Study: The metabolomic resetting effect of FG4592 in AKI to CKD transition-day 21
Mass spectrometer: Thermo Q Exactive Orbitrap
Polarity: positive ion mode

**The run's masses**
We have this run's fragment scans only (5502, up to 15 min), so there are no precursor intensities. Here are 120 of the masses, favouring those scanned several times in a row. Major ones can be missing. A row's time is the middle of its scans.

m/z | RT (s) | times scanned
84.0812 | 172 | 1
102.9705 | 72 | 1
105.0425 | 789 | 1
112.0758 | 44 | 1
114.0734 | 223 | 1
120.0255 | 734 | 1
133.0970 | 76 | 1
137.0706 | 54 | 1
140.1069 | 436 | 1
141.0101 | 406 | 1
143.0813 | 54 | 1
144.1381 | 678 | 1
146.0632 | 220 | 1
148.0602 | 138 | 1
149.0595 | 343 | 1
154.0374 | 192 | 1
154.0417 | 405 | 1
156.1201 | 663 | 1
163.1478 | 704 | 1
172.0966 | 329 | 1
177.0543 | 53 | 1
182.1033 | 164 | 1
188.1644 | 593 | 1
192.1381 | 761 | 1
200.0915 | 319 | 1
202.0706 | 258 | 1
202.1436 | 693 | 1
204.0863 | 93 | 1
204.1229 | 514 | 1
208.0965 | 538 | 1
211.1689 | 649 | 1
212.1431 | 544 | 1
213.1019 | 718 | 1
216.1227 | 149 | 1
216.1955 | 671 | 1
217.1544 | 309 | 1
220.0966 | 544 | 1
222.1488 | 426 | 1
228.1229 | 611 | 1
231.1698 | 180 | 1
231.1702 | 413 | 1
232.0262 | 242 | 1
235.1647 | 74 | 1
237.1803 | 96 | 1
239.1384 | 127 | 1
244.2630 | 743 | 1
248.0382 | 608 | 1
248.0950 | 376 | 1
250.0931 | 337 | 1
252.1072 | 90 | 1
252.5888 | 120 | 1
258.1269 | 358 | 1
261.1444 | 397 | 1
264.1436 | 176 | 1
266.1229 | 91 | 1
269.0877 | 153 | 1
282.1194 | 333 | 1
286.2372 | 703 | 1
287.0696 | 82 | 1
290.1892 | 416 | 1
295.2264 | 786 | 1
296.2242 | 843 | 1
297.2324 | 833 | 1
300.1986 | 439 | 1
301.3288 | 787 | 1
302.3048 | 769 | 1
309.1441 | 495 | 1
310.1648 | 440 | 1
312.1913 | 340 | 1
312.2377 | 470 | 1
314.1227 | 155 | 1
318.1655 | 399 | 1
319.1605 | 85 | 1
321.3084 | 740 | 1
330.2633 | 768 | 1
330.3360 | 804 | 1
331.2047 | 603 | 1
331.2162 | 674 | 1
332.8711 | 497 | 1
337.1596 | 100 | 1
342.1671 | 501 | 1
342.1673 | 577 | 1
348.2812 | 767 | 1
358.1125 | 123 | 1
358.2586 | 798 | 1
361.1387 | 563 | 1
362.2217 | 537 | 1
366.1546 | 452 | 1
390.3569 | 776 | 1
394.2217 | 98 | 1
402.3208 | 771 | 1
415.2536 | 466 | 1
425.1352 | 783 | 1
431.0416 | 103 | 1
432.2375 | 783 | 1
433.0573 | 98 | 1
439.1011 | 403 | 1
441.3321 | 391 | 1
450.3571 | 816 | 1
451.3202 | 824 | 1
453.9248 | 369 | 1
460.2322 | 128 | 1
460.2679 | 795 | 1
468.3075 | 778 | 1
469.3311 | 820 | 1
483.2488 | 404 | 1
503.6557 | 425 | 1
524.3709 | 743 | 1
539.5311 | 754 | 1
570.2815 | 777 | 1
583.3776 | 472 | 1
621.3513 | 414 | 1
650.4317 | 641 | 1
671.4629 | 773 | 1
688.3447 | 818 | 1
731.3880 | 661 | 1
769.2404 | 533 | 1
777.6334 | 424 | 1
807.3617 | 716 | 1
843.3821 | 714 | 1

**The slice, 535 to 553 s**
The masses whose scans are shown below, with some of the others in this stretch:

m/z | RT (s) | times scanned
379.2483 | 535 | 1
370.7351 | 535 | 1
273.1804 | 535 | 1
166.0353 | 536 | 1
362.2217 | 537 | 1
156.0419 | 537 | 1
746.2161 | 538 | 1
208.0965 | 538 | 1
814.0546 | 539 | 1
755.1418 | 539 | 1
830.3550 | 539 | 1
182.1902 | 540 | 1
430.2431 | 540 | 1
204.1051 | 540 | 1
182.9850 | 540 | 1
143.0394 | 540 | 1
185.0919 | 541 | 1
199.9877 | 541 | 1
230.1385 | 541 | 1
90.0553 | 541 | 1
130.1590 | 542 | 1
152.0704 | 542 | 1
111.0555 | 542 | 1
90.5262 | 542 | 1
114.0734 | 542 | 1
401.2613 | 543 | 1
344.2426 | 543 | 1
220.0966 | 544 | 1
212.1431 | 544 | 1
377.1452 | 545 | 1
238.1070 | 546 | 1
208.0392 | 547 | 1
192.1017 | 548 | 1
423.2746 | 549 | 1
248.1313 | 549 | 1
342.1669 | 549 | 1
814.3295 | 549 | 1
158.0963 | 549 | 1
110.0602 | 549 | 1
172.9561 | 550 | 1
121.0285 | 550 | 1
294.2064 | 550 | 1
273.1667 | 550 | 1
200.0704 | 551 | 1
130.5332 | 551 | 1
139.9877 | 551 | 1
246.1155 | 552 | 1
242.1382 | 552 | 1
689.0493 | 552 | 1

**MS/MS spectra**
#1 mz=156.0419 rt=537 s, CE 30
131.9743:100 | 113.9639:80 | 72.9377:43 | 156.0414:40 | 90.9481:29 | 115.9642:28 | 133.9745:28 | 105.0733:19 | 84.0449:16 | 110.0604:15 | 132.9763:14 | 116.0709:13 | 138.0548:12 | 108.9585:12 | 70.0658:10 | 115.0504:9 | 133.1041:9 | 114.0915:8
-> Tentative composition C8H7NNaO+. This ion alone may not settle the call. Much of the strong signal is not assigned to this ion. The spectrum may be mixed.

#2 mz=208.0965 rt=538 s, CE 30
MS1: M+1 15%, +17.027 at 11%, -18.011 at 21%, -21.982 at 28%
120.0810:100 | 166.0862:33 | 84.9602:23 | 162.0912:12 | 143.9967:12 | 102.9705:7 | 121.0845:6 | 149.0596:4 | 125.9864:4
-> N-acetylphenylalanine, CC(=O)NC(Cc1ccccc1)C(=O)O; C11H13NO3, [M+H]+. No standard was run. Class: Carboxylic acids and derivatives.
Annotated peaks: 120.0810 C8H10N+ phenylalanine immonium; 149.0596 C9H9O2+ (*C(Cc1ccccc1)C(=O)O); 162.0912 C10H12NO+ (loss of CH2O2); 166.0862 C9H12NO2+ (loss of C2H2O)
Structure candidates for C11H13NO3 [M+H]+, most likely first: 0.93 N-acetylphenylalanine, CC(=O)NC(Cc1ccccc1)C(=O)O; 0.07 not listed

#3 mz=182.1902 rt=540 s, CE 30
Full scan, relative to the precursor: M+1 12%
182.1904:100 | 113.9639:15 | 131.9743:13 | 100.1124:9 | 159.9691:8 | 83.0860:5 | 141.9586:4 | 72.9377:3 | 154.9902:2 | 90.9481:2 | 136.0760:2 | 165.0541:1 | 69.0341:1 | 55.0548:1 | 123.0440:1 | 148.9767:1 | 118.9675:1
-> The ion is C12H24N+.

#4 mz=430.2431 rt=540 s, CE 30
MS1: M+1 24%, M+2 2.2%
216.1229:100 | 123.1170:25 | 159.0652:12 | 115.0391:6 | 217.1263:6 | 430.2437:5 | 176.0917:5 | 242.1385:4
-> The ion is C21H36NO8+.
Annotated peaks: 115.0391 C5H7O3+; 123.1170 C9H15+; 159.0652 C7H11O4+; 176.0917 C7H14NO4+; 216.1229 C10H18NO4+; 242.1385 C12H20NO4+; 430.2437 C21H36NO8+ (precursor)

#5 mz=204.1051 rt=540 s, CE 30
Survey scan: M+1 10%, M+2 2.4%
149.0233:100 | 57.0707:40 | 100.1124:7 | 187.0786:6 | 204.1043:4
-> The ion is C9H18NO2S+. Much of the strong signal is not assigned to this ion.

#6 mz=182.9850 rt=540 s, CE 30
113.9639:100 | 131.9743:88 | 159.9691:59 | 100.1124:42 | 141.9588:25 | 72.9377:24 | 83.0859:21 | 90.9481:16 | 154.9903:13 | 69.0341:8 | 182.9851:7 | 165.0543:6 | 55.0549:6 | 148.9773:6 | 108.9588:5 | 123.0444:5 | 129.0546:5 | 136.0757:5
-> Reads as inorganic or metal-containing ion. The spectrum may be mixed.

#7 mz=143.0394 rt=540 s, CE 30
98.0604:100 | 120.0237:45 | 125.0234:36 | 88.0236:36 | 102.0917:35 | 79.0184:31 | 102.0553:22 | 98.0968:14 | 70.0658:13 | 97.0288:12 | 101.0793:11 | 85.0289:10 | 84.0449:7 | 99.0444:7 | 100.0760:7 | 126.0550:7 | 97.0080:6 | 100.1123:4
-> Small ions: 98.0604 C5H8NO+, 84.0449 C4H6NO+, 70.0658 C4H8N+. The spectrum may be mixed.

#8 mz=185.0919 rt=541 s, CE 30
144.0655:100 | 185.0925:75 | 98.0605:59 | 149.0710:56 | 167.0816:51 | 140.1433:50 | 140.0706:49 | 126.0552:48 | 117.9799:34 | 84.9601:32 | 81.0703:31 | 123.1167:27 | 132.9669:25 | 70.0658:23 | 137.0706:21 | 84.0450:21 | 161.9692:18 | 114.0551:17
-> The ion is C8H13N2O3+.
Annotated peaks: 70.0658 C4H8N+; 81.0703 C6H9+; 84.0450 C4H6NO+; 98.0605 C5H8NO+ (loss of C3H5NO2); 114.0551 C5H8NO2+ (loss of C3H5NO); 126.0552 C6H8NO2+ (loss of C2H5NO); 137.0706 C7H9N2O+ (loss of CH4O2); 140.0706 C7H10NO2+ (loss of CH3NO); 144.0655 C6H10NO3+ (loss of C2H3N); 149.0710 C8H9N2O+ (loss of 2 H2O); 167.0816 C8H11N2O2+ (loss of H2O); 185.0925 C8H13N2O3+ (precursor)

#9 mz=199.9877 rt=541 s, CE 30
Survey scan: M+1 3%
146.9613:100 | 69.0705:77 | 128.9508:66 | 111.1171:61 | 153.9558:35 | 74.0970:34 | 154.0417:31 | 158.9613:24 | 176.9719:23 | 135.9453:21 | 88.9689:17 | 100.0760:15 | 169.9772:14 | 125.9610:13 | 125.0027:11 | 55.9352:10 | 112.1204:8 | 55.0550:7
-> Likely iron adduct ion: FeC5H8N2O3+.

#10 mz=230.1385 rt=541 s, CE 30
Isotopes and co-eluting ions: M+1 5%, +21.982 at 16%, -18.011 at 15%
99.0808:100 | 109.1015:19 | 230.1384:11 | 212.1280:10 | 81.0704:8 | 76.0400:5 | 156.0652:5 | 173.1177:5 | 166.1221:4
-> The ion is C11H20NO4+. Class: Carboxylic acids and derivatives.
Annotated peaks: 76.0400 C2H6NO2+; 81.0704 C6H9+; 99.0808 C6H11O+; 109.1015 C8H13+; 156.0652 C7H10NO3+ (loss of C4H10O); 166.1221 C10H16NO+ (loss of CH2O2 + H2O); 173.1177 C9H17O3+ (loss of C2H3NO); 212.1280 C11H18NO3+ (loss of H2O); 230.1384 C11H20NO4+ (precursor)

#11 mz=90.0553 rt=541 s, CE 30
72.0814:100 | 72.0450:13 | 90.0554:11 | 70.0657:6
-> The ion is C3H8NO2+. Much of the strong signal is not assigned to this ion.

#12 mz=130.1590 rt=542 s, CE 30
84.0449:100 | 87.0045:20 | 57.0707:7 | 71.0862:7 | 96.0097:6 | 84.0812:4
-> The ion is C8H20N+. Much of the strong signal is not assigned to this ion. The spectrum may be mixed.

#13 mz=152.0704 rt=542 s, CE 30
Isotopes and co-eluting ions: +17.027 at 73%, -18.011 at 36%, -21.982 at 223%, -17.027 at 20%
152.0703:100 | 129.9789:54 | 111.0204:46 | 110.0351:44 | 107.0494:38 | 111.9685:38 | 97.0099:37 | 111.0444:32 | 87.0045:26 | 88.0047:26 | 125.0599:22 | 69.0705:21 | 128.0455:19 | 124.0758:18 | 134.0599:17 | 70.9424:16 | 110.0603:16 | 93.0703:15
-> The ion is C8H10NO2+.

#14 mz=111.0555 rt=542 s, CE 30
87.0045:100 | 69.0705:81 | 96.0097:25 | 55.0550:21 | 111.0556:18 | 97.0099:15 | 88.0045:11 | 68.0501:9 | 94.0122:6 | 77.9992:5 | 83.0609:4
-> Tentative composition C5H7N2O+. This ion alone may not settle the call. Much of the strong signal is not assigned to this ion. The spectrum may be mixed.

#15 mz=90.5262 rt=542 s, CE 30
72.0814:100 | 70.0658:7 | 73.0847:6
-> Not annotated. The spectrum may be mixed.

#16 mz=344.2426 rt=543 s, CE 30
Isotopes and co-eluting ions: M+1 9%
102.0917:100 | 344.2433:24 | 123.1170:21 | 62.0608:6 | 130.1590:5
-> Likely formula C18H33NO5 ([M+H]+, ion C18H34NO5+). Class: Fatty Acyls.
Annotated peaks: 62.0608 C2H8NO+; 102.0917 C5H12NO+; 123.1170 C9H15+; 130.1590 C8H20N+; 344.2433 C18H34NO5+ (precursor)
Structure candidates for C18H33NO5 [M+H]+, most likely first: 0.07 CCCOC(=O)CCC(=O)OC1CC(C)(C)N(CCO)C(C)(C)C1 (in silico); 0.04 CC(C)OC(=O)CCC(=O)OC1CC(C)(C)N(CCO)C(C)(C)C1 (in silico); 0.89 not listed

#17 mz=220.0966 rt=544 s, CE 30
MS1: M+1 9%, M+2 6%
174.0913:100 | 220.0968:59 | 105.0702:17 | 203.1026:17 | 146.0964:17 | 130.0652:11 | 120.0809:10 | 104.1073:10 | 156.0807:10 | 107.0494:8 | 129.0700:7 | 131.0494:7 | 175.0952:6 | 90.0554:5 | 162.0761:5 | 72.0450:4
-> Tentative composition C12H14NO3+.
Annotated peaks: 72.0450 C3H6NO+; 90.0554 C3H8NO2+; 105.0702 C8H9+; 107.0494 C7H7O+; 120.0809 C8H10N+; 129.0700 C10H9+ (loss of C2H5NO3); 130.0652 C9H8N+ (loss of C3H6O3); 131.0494 C9H7O+ (loss of C3H7NO2); 146.0964 C10H12N+ (loss of C2H2O3); 156.0807 C11H10N+ (loss of CH2O2 + H2O); 174.0913 C11H12NO+ (loss of CH2O2); 220.0968 C12H14NO3+ (precursor)

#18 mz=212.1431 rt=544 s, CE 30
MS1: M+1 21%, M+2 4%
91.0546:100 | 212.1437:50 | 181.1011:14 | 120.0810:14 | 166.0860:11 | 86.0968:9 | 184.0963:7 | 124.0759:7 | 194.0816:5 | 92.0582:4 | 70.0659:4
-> Likely formula C15H17N ([M+H]+, ion C15H18N+). Class: Benzene and substituted derivatives.
Annotated peaks: 70.0659 C4H8N+; 86.0968 C5H12N+; 91.0546 C7H7+; 120.0810 C8H10N+ (loss of C7H8); 181.1011 C14H13+ (loss of CH5N); 212.1437 C15H18N+ (precursor)
Structure candidates for C15H17N [M+H]+, most likely first: 0.44 dibemethine, CN(Cc1ccccc1)Cc1ccccc1; 0.56 not listed

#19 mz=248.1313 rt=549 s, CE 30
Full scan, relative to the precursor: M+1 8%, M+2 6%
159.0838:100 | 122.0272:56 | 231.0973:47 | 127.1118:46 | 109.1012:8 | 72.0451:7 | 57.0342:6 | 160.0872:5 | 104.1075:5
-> Likely formula C11H21NO3S ([M+H]+, ion C11H22NO3S+). Class: Carboxylic acids and derivatives.
Annotated peaks: 57.0342 C3H5O+; 72.0451 C3H6NO+; 104.1075 C5H14NO+; 109.1012 C8H13+; 122.0272 C3H8NO2S+; 127.1118 C8H15O+; 159.0838 C8H15OS+ (loss of C3H7NO2)
Structure candidates for C11H21NO3S [M+H]+, most likely first: 0.10 CCCCCC(=O)CCSCC(N)C(=O)O (in silico); 0.90 not listed

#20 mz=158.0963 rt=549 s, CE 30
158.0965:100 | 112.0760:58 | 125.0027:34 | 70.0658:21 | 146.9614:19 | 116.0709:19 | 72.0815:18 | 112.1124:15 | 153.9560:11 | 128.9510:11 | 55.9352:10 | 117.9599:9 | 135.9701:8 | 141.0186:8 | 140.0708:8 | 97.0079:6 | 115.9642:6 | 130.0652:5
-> Small ions: 130.0652 C9H8N+, 70.0658 C4H8N+. Often a marker: 70.0658 (proline immonium); isomers are possible. The spectrum may be mixed.

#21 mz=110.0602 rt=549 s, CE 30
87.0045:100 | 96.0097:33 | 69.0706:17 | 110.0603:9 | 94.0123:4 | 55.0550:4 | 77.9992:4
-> Tentative composition C6H8NO+. The call may need more than this one scan. Much of the strong signal is not assigned to this ion. The spectrum may be mixed.

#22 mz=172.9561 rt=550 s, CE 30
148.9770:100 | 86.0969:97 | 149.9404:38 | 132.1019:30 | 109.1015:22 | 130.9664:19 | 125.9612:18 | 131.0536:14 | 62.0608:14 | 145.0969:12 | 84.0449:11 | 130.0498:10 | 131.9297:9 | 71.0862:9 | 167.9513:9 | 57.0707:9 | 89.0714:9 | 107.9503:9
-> Not annotated.

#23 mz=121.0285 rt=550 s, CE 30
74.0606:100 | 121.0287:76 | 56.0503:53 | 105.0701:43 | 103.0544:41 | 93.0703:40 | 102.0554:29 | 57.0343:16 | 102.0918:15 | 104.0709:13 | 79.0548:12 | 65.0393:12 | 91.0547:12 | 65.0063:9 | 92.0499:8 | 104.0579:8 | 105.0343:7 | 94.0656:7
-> Tentative composition C7H5O2+. The call may need more than this one scan. The spectrum may be mixed.

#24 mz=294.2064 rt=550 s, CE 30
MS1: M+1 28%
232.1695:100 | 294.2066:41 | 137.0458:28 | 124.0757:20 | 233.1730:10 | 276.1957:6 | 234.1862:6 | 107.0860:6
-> The ion is C17H28NO3+.
Annotated peaks: 107.0860 C8H11+; 124.0757 C7H10NO+; 232.1695 C15H22NO+ (loss of C2H6O2); 234.1862 C15H24NO+ (loss of C2H4O2); 276.1957 C17H26NO2+ (loss of H2O); 294.2066 C17H28NO3+ (precursor)

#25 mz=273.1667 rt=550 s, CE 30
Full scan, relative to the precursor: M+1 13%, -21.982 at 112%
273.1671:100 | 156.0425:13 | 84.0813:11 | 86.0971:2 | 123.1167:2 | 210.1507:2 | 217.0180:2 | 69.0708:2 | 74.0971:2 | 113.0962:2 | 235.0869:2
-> Small ions: 123.1167 C9H15+, 74.0971 C4H12N+.

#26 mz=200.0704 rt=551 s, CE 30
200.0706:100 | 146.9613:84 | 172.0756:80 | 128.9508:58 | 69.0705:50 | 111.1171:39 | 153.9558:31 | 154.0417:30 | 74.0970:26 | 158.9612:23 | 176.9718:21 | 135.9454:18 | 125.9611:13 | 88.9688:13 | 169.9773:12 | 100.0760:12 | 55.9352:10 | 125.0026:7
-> Tentative composition C12H10NO2+. The call may need more than this one scan. Much of the strong signal is not assigned to this ion. The spectrum may be mixed.

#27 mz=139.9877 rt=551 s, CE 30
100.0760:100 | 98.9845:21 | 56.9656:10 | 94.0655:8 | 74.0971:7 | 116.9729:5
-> No confident match or formula. The spectrum may be mixed.

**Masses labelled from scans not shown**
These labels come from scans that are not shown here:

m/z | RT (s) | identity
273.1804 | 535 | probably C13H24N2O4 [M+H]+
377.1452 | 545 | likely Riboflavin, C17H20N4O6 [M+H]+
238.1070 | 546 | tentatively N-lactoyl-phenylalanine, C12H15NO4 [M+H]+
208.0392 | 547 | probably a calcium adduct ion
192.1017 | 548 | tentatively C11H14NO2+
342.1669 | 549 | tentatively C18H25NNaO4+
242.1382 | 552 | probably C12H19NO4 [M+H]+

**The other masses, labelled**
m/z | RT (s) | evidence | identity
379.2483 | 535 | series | likely a PEG-type polymer or detergent, in a series 44.026 Da apart in neutral mass
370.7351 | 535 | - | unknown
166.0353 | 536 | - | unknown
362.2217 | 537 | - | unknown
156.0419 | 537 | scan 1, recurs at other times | tentatively C8H7NNaO+ (the spectrum may be mixed) (perhaps background, or a peak's tail)
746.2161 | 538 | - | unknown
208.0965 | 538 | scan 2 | N-acetylphenylalanine, C11H13NO3 [M+H]+
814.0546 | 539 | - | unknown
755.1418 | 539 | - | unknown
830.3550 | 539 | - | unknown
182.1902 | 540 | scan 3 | probably C12H24N+
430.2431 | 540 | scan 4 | C21H36NO8+
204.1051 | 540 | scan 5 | probably C9H18NO2S+ (the spectrum may be mixed)
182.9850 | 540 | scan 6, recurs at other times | probably an inorganic or metal-containing ion (perhaps background, or a peak's tail)
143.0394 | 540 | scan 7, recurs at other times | unknown (perhaps background, or a peak's tail)
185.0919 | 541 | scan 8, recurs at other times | C8H13N2O3+ (perhaps background, or a peak's tail)
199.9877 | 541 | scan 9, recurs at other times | probably an iron adduct ion (perhaps background, or a peak's tail)
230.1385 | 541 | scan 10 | C11H20NO4+
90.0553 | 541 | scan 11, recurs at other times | probably C3H8NO2+ (the spectrum may be mixed) (perhaps background, or a peak's tail)
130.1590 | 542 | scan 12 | probably C8H20N+ (the spectrum may be mixed), in a PEG-type series, so probably a contaminant
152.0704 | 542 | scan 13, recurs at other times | probably C8H10NO2+ (perhaps background, or a peak's tail)
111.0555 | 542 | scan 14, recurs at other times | tentatively C5H7N2O+ (the spectrum may be mixed) (perhaps background, or a peak's tail)
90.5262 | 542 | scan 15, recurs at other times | unknown (perhaps background, or a peak's tail)
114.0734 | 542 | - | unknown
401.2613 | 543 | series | likely a PEG-type polymer or detergent, in a series 44.026 Da apart in neutral mass
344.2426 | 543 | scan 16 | probably C18H33NO5 [M+H]+
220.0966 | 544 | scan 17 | tentatively C12H14NO3+
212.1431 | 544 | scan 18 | probably C15H17N [M+H]+
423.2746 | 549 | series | likely a PEG-type polymer or detergent, in a series 44.026 Da apart in neutral mass
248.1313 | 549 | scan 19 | probably C11H21NO3S [M+H]+
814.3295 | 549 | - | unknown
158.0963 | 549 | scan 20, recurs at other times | unknown (perhaps background, or a peak's tail)
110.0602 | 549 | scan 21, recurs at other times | tentatively C6H8NO+ (the spectrum may be mixed) (perhaps background, or a peak's tail)
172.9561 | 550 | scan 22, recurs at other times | unknown (perhaps background, or a peak's tail)
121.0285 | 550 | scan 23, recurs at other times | tentatively C7H5O2+ (the spectrum may be mixed) (perhaps background, or a peak's tail)
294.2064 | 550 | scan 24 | C17H28NO3+
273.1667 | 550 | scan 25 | unknown
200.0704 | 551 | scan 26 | tentatively C12H10NO2+ (the spectrum may be mixed)
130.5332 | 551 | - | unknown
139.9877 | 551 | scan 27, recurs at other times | unknown (perhaps background, or a peak's tail)
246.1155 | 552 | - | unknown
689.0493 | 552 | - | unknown